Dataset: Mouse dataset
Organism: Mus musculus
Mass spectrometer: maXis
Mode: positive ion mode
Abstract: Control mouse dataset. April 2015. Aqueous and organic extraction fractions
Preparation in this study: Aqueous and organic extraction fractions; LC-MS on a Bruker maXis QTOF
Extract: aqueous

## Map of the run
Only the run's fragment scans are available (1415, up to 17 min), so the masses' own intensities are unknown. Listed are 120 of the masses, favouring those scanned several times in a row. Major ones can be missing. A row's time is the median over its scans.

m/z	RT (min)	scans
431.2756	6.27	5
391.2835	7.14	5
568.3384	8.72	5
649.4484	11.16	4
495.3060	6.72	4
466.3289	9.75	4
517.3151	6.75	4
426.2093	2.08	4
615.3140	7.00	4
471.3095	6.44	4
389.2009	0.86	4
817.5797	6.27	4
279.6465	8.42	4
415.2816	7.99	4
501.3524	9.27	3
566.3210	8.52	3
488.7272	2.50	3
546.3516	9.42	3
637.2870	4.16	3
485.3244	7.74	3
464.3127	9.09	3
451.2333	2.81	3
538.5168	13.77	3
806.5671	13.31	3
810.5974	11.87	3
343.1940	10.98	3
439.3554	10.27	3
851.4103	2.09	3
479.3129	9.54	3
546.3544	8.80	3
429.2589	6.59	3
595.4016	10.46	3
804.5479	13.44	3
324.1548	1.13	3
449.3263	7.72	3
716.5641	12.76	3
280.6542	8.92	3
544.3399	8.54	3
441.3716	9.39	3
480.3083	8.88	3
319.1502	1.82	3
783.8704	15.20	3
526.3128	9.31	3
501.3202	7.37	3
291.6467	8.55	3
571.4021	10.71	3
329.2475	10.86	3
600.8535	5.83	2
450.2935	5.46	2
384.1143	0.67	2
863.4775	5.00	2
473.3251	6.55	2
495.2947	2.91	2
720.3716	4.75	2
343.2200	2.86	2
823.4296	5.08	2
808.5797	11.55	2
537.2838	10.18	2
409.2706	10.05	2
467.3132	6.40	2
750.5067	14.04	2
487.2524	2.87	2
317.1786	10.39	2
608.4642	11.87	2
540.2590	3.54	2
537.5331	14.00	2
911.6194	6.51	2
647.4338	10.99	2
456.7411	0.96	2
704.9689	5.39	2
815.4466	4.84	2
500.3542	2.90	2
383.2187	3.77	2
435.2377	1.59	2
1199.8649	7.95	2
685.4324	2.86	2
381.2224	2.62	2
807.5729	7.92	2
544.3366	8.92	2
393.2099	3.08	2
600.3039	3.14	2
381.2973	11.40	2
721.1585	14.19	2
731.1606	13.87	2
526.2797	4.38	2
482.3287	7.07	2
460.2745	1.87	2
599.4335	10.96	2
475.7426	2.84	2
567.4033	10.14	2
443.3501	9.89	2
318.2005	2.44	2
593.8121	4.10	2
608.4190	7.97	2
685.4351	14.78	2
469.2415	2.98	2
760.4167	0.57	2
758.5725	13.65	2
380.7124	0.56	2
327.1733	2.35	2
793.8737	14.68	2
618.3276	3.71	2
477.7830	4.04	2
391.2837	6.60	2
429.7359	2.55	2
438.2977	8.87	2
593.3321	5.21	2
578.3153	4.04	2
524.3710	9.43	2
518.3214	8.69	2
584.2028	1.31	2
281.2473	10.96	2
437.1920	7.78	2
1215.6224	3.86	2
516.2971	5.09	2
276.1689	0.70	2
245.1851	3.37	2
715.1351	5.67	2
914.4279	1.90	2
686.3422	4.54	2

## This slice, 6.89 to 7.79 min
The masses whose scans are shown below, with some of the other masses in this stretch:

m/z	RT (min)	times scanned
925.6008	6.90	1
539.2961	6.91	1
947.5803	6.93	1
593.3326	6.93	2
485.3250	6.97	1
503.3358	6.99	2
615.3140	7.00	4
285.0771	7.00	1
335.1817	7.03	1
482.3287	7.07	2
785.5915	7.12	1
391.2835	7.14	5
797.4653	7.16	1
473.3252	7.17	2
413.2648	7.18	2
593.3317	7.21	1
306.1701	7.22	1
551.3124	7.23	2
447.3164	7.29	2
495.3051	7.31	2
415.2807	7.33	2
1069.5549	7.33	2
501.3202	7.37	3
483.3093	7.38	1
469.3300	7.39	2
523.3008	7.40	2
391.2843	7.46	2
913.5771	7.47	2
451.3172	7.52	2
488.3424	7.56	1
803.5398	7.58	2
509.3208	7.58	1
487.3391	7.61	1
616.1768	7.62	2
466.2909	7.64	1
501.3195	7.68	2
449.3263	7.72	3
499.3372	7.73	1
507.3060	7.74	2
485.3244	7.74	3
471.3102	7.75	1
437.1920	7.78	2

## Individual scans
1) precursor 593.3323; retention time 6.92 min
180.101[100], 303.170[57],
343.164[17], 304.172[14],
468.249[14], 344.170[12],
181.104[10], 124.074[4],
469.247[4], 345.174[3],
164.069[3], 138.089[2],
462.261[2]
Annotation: Tentatively Urobilinogen, CCC1=C(C)C(Cc2[nH]c(Cc3[nH]c(CC4NC(=O)C(C)=C4CC)c(C)c3CCC(=O)O)c(CCC(=O)O)c2C)NC1=O (C33H44N4O6, [M+H]+). Estimated probability 0.69. Class: Tetrapyrroles and derivatives.
Candidates for C33H44N4O6 [M+H]+, with the chance of each: Urobilinogen, CCC1=C(C)C(Cc2[nH]c(Cc3[nH]c(CC4NC(=O)C(C)=C4CC)c(C)c3CCC(=O)O)c(CCC(=O)O)c2C)NC1=O: 69% | CCC1=C(C)C(Cc2[nH]c(Cc3[nH]c(CC4NC(=O)C(CC)=C4C)c(C)c3CCC(=O)O)c(CCC(=O)O)c2C)NC1=O: 6% | not listed: 25%
Peak formulas, by exact mass: 180.101: C10H14NO2+ | 303.170: C17H23N2O3+ | 343.164: C19H23N2O4+ | 344.170: C19H24N2O4+•

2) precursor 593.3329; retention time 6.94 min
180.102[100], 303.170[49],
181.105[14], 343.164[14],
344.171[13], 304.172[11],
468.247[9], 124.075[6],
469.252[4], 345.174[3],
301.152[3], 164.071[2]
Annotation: Tentatively Urobilinogen, CCC1=C(C)C(Cc2[nH]c(Cc3[nH]c(CC4NC(=O)C(C)=C4CC)c(C)c3CCC(=O)O)c(CCC(=O)O)c2C)NC1=O (C33H44N4O6, [M+H]+). Estimated probability 0.65. Class: Tetrapyrroles and derivatives.
Candidates for C33H44N4O6 [M+H]+, with the chance of each: Urobilinogen, CCC1=C(C)C(Cc2[nH]c(Cc3[nH]c(CC4NC(=O)C(C)=C4CC)c(C)c3CCC(=O)O)c(CCC(=O)O)c2C)NC1=O: 65% | CCC1=C(C)C(Cc2[nH]c(Cc3[nH]c(CC4NC(=O)C(CC)=C4C)c(C)c3CCC(=O)O)c(CCC(=O)O)c2C)NC1=O: 6% | not listed: 29%
Peak formulas, by exact mass: 124.075: C7H10NO+ | 180.102: C10H14NO2+ | 303.170: C17H23N2O3+ | 343.164: C19H23N2O4+ | 344.171: C19H24N2O4+• | 468.247: C26H34N3O5+

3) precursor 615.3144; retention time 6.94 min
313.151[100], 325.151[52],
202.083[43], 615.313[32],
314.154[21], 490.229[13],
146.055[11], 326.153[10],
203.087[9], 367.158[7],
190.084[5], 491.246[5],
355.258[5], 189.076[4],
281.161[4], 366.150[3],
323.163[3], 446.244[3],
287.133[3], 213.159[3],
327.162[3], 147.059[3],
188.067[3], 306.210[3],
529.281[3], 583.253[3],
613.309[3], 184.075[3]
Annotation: Elutes with scan 1, and together they fit one molecule, C33H44N4O6, as [M+H]+ there and [M+Na]+ here. [M+Na]+ of C33H44N4O6, probably Urobilinogen, CCC1=C(C)C(Cc2[nH]c(Cc3[nH]c(CC4NC(=O)C(C)=C4CC)c(C)c3CCC(=O)O)c(CCC(=O)O)c2C)NC1=O. Estimated probability 0.70. Class: Tetrapyrroles and derivatives.
Candidates for C33H44N4O6 [M+Na]+, with the chance of each: Urobilinogen, CCC1=C(C)C(Cc2[nH]c(Cc3[nH]c(CC4NC(=O)C(C)=C4CC)c(C)c3CCC(=O)O)c(CCC(=O)O)c2C)NC1=O: 70% | CCC1=C(C)C(Cc2[nH]c(Cc3[nH]c(CC4NC(=O)C(CC)=C4C)c(C)c3CCC(=O)O)c(CCC(=O)O)c2C)NC1=O: 8% | not listed: 22%
Peak formulas, by exact mass: 146.055: C4H8N3O3+ | 190.084: C9H13NNaO2+ | 202.083: C10H13NNaO2+

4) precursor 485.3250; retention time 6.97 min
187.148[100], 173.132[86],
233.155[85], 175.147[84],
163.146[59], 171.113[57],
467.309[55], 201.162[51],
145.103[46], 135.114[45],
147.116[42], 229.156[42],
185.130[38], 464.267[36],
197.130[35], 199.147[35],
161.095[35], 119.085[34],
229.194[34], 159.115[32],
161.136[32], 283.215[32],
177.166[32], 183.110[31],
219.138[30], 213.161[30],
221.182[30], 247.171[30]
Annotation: Likely formula C30H44O5 ([M+H]+, ion C30H45O5+).

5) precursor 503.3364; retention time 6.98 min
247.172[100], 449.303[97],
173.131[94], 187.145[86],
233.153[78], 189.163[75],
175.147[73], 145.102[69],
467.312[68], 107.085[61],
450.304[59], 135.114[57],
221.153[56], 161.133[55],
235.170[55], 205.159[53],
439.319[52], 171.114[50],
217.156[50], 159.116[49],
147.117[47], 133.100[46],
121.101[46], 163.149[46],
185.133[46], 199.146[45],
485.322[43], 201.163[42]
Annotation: The ion is C30H47O6+. Estimated probability 1.00. Class: Prenol lipids.
Peak formulas, by exact mass: 107.085: C8H11+ | 121.101: C9H13+ | 133.100: C10H13+ | 147.117: C11H15+ | 159.116: C12H15+ | 173.131: C13H17+ | 175.147: C13H19+ | 189.163: C14H21+ | 201.163: C15H21+ | 205.159: C14H21O+ | 221.153: C14H21O2+ | 233.153: C15H21O2+ | 439.319: C29H43O3+ (CH2O2 + H2O lost) | 449.303: C30H41O3+ (3 H2O lost) | 467.312: C30H43O4+ (2 H2O lost) | 485.322: C30H45O5+ (H2O lost)

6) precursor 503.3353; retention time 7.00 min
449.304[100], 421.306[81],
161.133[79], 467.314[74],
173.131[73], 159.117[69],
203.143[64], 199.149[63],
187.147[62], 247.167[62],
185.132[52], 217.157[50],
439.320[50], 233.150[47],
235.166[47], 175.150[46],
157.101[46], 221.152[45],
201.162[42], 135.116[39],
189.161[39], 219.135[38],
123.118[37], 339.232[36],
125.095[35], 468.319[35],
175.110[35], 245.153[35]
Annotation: The ion is C30H47O6+. Estimated probability 0.98.
Peak formulas, by exact mass: 125.095: C8H13O+ | 135.116: C10H15+ | 157.101: C12H13+ | 173.131: C13H17+ | 175.110: C12H15O+ | 185.132: C14H17+ | 187.147: C14H19+ | 201.162: C15H21+ | 203.143: C14H19O+ | 217.157: C15H21O+ | 221.152: C14H21O2+ | 245.153: C16H21O2+ | 247.167: C16H23O2+ | 339.232: C23H31O2+ | 421.306: C29H41O2+ | 439.320: C29H43O3+ (CH2O2 + H2O lost) | 449.304: C30H41O3+ (3 H2O lost) | 467.314: C30H43O4+ (2 H2O lost)

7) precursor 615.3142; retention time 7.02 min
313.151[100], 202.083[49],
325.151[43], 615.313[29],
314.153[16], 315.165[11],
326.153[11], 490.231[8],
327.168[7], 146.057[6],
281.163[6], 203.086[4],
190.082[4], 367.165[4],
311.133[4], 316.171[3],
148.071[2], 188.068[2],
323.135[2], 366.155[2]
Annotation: Elutes with scan 1, and together they fit one molecule, C33H44N4O6, as [M+H]+ there and [M+Na]+ here. [M+Na]+ of C33H44N4O6, probably Urobilinogen, CCC1=C(C)C(Cc2[nH]c(Cc3[nH]c(CC4NC(=O)C(C)=C4CC)c(C)c3CCC(=O)O)c(CCC(=O)O)c2C)NC1=O. Estimated probability 0.71.
Candidates for C33H44N4O6 [M+Na]+, with the chance of each: Urobilinogen, CCC1=C(C)C(Cc2[nH]c(Cc3[nH]c(CC4NC(=O)C(C)=C4CC)c(C)c3CCC(=O)O)c(CCC(=O)O)c2C)NC1=O: 71% | CCC1=C(C)C(Cc2[nH]c(Cc3[nH]c(CC4NC(=O)C(CC)=C4C)c(C)c3CCC(=O)O)c(CCC(=O)O)c2C)NC1=O: 8% | not listed: 21%
Peak formulas, by exact mass: 146.057: C7H9NNaO+ | 202.083: C10H13NNaO2+ | 615.313: precursor

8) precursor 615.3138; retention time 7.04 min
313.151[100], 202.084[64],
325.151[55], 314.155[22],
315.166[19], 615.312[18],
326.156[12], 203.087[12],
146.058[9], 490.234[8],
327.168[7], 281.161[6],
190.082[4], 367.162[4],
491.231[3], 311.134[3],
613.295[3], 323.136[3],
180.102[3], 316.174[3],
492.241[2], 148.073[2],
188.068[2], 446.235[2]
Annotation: Comes out with scan 1, and together they fit one molecule, C33H44N4O6, as [M+H]+ there and [M+Na]+ here. Tentatively Urobilinogen, CCC1=C(C)C(Cc2[nH]c(Cc3[nH]c(CC4NC(=O)C(C)=C4CC)c(C)c3CCC(=O)O)c(CCC(=O)O)c2C)NC1=O (C33H44N4O6, [M+Na]+). Estimated probability 0.56. Class: Tetrapyrroles and derivatives.
Candidates for C33H44N4O6 [M+Na]+, with the chance of each: Urobilinogen, CCC1=C(C)C(Cc2[nH]c(Cc3[nH]c(CC4NC(=O)C(C)=C4CC)c(C)c3CCC(=O)O)c(CCC(=O)O)c2C)NC1=O: 56% | CCC1=C(C)C(Cc2[nH]c(Cc3[nH]c(CC4NC(=O)C(CC)=C4C)c(C)c3CCC(=O)O)c(CCC(=O)O)c2C)NC1=O: 16% | not listed: 28%
Peak formulas, by exact mass: 202.084: C10H13NNaO2+ | 615.312: precursor

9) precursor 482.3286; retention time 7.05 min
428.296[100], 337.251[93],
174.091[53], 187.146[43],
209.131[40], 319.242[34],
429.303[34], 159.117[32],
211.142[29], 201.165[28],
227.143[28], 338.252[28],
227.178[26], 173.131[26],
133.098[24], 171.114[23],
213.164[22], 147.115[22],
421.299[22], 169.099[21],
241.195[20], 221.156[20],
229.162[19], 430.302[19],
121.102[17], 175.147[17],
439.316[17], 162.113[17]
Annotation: Likely formula C27H47NO4S ([M+H]+, ion C27H48NO4S+). Estimated probability 0.89. Class: Steroids and steroid derivatives. This scan alone may not settle the call.
Candidates for C27H47NO4S [M+H]+, with the chance of each: CSCCNC(=O)CCC(C)C1CCC2C3C(O)CC4CC(O)CCC4(C)C3CC(O)C12C: 42% | CSCCNC(=O)CCC(C)C1CCC2C3C(O)C(O)C4CC(O)CCC4(C)C3CCC12C: 8% | not listed: 50%
Peak formulas, by exact mass: 159.117: C12H15+ | 173.131: C13H17+ | 174.091: C11H12NO+ | 175.147: C13H19+ | 209.131: C16H17+ | 213.164: C16H21+ | 221.156: C11H25O2S+ | 227.143: C16H19O+ | 227.178: C17H23+ | 229.162: C13H25OS+ | 241.195: C18H25+ | 319.242: C24H31+ | 337.251: C24H33O+ | 421.299: C25H43NO2S+• | 428.296: C27H42NOS+ (3 H2O lost) | 429.303: C24H45O4S+ (C3H3N lost)

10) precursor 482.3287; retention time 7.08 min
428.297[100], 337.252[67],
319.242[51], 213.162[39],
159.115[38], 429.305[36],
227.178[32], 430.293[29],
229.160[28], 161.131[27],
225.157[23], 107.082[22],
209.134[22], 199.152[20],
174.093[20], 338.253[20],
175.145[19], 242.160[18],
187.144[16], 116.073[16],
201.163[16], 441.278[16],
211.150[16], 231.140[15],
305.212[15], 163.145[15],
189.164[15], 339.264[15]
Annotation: Likely formula C27H47NO4S ([M+H]+, ion C27H48NO4S+). Estimated probability 0.83. Class: Steroids and steroid derivatives. This scan alone may not settle the call.
Candidates for C27H47NO4S [M+H]+, with the chance of each: CSCCNC(=O)CCC(C)C1CCC2C3C(O)CC4CC(O)CCC4(C)C3CC(O)C12C: 42% | CSCCNC(=O)CCC(C)C1CCC2C3C(O)C(O)C4CC(O)CCC4(C)C3CCC12C: 8% | not listed: 50%
Peak formulas, by exact mass: 161.131: C12H17+ | 174.093: C8H16NOS+ | 199.152: C12H23S+ | 201.163: C15H21+ | 209.134: C13H21S+ | 211.150: C13H23S+ | 213.162: C16H21+ | 227.178: C17H23+ | 229.160: C13H25OS+ | 231.140: C12H23O2S+ | 428.297: C27H42NOS+ (3 H2O lost) | 429.305: C27H43NOS+•

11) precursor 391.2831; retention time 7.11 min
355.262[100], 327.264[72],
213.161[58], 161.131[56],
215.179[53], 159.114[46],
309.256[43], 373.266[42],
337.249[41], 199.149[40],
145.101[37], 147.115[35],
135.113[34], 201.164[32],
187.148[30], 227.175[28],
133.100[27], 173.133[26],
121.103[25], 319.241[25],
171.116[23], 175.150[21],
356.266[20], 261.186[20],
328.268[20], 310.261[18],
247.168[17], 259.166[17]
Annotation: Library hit: 12-Ketolithocholic acid; C24H38O4; [M+H]+; CC(CCC(=O)O)C1CCC2C3CCC4CC(O)CCC4(C)C3CC(=O)C12C. Belongs to Steroids and steroid derivatives.
Peak formulas, by exact mass: 133.100: C10H13+ | 145.101: C11H13+ | 147.115: C11H15+ | 171.116: C13H15+ | 173.133: C13H17+ | 187.148: C14H19+ | 201.164: C15H21+ | 213.161: C16H21+ | 215.179: C16H23+ | 247.168: C16H23O2+ | 309.256: C23H33+ | 319.241: C24H31+ | 337.249: C24H33O+ (3 H2O lost) | 355.262: C24H35O2+ (2 H2O lost)

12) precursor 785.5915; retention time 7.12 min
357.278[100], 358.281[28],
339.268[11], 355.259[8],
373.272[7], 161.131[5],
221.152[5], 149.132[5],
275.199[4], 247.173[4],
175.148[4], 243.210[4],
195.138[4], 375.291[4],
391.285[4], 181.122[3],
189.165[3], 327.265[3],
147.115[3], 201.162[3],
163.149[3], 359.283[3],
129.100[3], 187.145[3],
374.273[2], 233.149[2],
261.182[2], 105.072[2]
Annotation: The ion is C48H81O8+. Estimated probability 1.00. Class: Steroids and steroid derivatives.
Peak formulas, by exact mass: 149.132: C11H17+ | 161.131: C12H17+ | 175.148: C13H19+ | 221.152: C14H21O2+ | 243.210: C18H27+ | 275.199: C18H27O2+ | 339.268: C24H35O+ | 355.259: C24H35O2+ | 357.278: C24H37O2+ | 373.272: C24H37O3+

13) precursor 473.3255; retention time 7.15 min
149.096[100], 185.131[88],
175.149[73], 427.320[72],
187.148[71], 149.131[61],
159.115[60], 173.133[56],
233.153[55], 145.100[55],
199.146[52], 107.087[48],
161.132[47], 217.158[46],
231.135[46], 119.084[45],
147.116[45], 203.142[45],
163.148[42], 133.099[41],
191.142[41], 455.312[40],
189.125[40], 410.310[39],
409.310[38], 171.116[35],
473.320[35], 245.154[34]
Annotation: Likely formula C29H44O5 ([M+H]+, ion C29H45O5+). Estimated probability 0.89.
Peak formulas, by exact mass: 119.084: C9H11+ | 145.100: C11H13+ | 147.116: C11H15+ | 149.096: C10H13O+ | 149.131: C11H17+ | 161.132: C12H17+ | 163.148: C12H19+ | 171.116: C13H15+ | 173.133: C13H17+ | 185.131: C14H17+ | 187.148: C14H19+ | 189.125: C13H17O+ | 191.142: C13H19O+ | 199.146: C15H19+ | 203.142: C14H19O+ | 217.158: C15H21O+ | 231.135: C15H19O2+ | 233.153: C15H21O2+ | 245.154: C16H21O2+ | 409.310: C28H41O2+ (CH2O2 + H2O lost) | 427.320: C28H43O3+ (CH2O2 lost) | 455.312: C29H43O4+ (H2O lost) | 473.320: precursor

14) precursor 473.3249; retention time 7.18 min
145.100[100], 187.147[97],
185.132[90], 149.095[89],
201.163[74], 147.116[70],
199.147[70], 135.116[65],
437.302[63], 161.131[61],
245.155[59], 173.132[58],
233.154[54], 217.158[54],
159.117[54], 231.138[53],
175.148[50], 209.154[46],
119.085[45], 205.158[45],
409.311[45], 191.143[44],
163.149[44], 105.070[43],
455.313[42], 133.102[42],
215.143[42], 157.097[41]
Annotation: Likely formula C29H44O5 ([M+H]+, ion C29H45O5+). Estimated probability 0.89.
Peak formulas, by exact mass: 105.070: C8H9+ | 119.085: C9H11+ | 135.116: C10H15+ | 145.100: C11H13+ | 147.116: C11H15+ | 149.095: C10H13O+ | 159.117: C12H15+ | 161.131: C12H17+ | 173.132: C13H17+ | 175.148: C13H19+ | 185.132: C14H17+ | 187.147: C14H19+ | 191.143: C13H19O+ | 199.147: C15H19+ | 201.163: C15H21+ | 205.158: C14H21O+ | 209.154: C13H21O2+ | 215.143: C15H19O+ | 217.158: C15H21O+ | 231.138: C15H19O2+ | 233.154: C15H21O2+ | 409.311: C28H41O2+ (CH2O2 + H2O lost) | 437.302: C29H41O3+ (2 H2O lost) | 455.313: C29H43O4+ (H2O lost)

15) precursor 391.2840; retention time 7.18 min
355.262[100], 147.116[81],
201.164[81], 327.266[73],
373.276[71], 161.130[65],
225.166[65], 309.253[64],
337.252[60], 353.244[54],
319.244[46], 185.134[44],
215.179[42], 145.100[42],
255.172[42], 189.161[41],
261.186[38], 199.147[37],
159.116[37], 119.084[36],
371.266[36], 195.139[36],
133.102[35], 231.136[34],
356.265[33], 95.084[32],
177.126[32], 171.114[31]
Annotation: Likely formula C24H38O4 ([M+H]+, ion C24H39O4+).

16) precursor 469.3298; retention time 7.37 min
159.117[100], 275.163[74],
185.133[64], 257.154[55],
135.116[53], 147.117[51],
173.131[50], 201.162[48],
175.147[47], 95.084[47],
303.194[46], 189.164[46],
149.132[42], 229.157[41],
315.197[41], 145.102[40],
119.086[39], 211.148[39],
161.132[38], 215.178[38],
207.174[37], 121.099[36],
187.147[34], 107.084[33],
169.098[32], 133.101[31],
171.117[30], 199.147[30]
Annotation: The ion is C30H45O4+. Estimated probability 1.00. Class: Prenol lipids.
Peak formulas, by exact mass: 95.084: C7H11+ | 133.101: C10H13+ | 135.116: C10H15+ | 147.117: C11H15+ | 149.132: C11H17+ | 159.117: C12H15+ | 161.132: C12H17+ | 173.131: C13H17+ | 175.147: C13H19+ | 185.133: C14H17+ | 187.147: C14H19+ | 189.164: C14H21+ | 199.147: C15H19+ | 201.162: C15H21+ | 207.174: C14H23O+ | 211.148: C16H19+ | 215.178: C16H23+ | 229.157: C16H21O+ | 257.154: C17H21O2+ | 275.163: C17H23O3+ | 303.194: C19H27O3+

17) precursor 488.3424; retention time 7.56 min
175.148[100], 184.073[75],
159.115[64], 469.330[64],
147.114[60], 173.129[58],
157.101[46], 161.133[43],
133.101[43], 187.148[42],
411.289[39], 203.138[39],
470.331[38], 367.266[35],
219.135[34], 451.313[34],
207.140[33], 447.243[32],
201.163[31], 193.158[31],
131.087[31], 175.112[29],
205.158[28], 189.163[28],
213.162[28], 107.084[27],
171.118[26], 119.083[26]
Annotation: Neutral losses: H2O to 470.331. By mass alone: 157.101 C12H13+, 133.101 C10H13+, 107.084 C8H11+.

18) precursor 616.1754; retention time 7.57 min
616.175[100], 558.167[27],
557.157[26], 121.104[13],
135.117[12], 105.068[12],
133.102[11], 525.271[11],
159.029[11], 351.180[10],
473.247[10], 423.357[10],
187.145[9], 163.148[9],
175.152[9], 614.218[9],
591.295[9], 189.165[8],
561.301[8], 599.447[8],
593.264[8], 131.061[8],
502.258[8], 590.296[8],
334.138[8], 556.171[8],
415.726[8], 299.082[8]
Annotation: By mass alone: 163.148 C12H19+, 135.117 C10H15+, 133.102 C10H13+.

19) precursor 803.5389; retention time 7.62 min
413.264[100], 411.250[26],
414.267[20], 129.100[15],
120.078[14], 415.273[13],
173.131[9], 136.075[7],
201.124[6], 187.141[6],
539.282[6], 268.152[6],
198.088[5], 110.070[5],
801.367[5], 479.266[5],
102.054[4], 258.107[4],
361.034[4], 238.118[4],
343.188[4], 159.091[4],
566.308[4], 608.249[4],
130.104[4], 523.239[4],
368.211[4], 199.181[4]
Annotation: Best ion formula, uncertain: C48H76NaO8+. Estimated probability 0.77.
Peak formulas, by exact mass: 173.131: C13H17+ | 201.124: C12H18NaO+ | 413.264: C24H38NaO4+

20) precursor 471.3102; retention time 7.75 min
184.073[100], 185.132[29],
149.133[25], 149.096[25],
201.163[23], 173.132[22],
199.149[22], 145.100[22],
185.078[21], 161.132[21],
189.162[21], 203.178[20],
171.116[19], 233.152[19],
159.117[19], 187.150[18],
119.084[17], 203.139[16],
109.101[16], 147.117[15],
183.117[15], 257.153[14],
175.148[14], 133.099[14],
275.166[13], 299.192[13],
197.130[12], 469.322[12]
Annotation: By mass alone: 173.132 C13H17+, 171.116 C13H15+, 161.132 C12H17+, 159.117 C12H15+, 149.133 C11H17+, 149.096 C10H13O+, 147.117 C11H15+, 109.101 C8H13+. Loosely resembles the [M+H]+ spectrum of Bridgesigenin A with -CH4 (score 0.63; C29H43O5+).

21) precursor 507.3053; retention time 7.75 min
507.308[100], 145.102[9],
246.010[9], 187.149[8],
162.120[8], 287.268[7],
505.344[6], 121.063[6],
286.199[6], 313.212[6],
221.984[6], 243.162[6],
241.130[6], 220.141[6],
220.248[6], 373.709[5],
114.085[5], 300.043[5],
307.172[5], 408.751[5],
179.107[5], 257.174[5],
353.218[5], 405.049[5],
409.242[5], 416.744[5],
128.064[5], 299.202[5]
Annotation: Best ion formula, uncertain: C30H44NaO5+. Another ion of the same compound would help confirm this.

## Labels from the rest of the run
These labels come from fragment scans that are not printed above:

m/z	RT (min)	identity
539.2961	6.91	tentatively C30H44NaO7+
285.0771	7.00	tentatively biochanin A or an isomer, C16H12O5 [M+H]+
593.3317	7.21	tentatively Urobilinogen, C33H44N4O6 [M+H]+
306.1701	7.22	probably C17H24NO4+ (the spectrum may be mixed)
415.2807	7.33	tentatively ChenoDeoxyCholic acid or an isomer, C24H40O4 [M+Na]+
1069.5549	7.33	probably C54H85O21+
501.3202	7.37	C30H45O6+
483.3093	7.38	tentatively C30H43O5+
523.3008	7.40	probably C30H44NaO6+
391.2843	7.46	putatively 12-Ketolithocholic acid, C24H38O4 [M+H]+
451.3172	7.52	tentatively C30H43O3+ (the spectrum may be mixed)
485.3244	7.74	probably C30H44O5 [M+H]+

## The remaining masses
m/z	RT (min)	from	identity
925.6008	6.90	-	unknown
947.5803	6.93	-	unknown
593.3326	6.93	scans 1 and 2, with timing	probably [M+H]+ of the molecule that gives 615.3140 (likely Urobilinogen)
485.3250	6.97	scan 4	probably C30H44O5 [M+H]+
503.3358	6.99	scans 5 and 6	C30H47O6+
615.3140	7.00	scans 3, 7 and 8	likely Urobilinogen, C33H44N4O6 [M+Na]+
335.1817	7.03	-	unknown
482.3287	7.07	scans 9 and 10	probably C27H47NO4S [M+H]+
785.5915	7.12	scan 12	C48H81O8+
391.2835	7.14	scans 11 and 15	putatively 12-Ketolithocholic acid, C24H38O4 [M+H]+
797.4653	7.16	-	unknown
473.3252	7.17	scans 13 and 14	probably C29H44O5 [M+H]+
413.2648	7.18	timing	probably [M+Na]+ of the molecule that gives 391.2835 (putatively 12-Ketolithocholic acid)
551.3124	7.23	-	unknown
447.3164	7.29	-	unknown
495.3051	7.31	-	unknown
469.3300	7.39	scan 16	C30H45O4+
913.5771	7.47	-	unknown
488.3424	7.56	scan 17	unknown
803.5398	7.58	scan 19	tentatively C48H76NaO8+
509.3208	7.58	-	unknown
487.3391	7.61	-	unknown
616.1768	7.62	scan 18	unknown
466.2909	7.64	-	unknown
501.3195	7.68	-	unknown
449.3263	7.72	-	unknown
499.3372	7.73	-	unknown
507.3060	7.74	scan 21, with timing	probably [M+Na]+ of the molecule that gives 485.3244 (C30H44O5)
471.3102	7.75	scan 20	unknown
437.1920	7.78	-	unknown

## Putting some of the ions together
- At 7.00 min, 2 masses probably come from one molecule, likely Urobilinogen (C33H44N4O6): 615.3140 [M+Na]+ and 593.3326 [M+H]+.
- At 7.14 min, 2 masses probably come from one molecule, putatively 12-Ketolithocholic acid (C24H38O4): 391.2835 [M+H]+ and 413.2648 [M+Na]+.
- At 7.74 min, 2 masses probably come from one molecule, C30H44O5: 485.3244 [M+H]+ and 507.3060 [M+Na]+.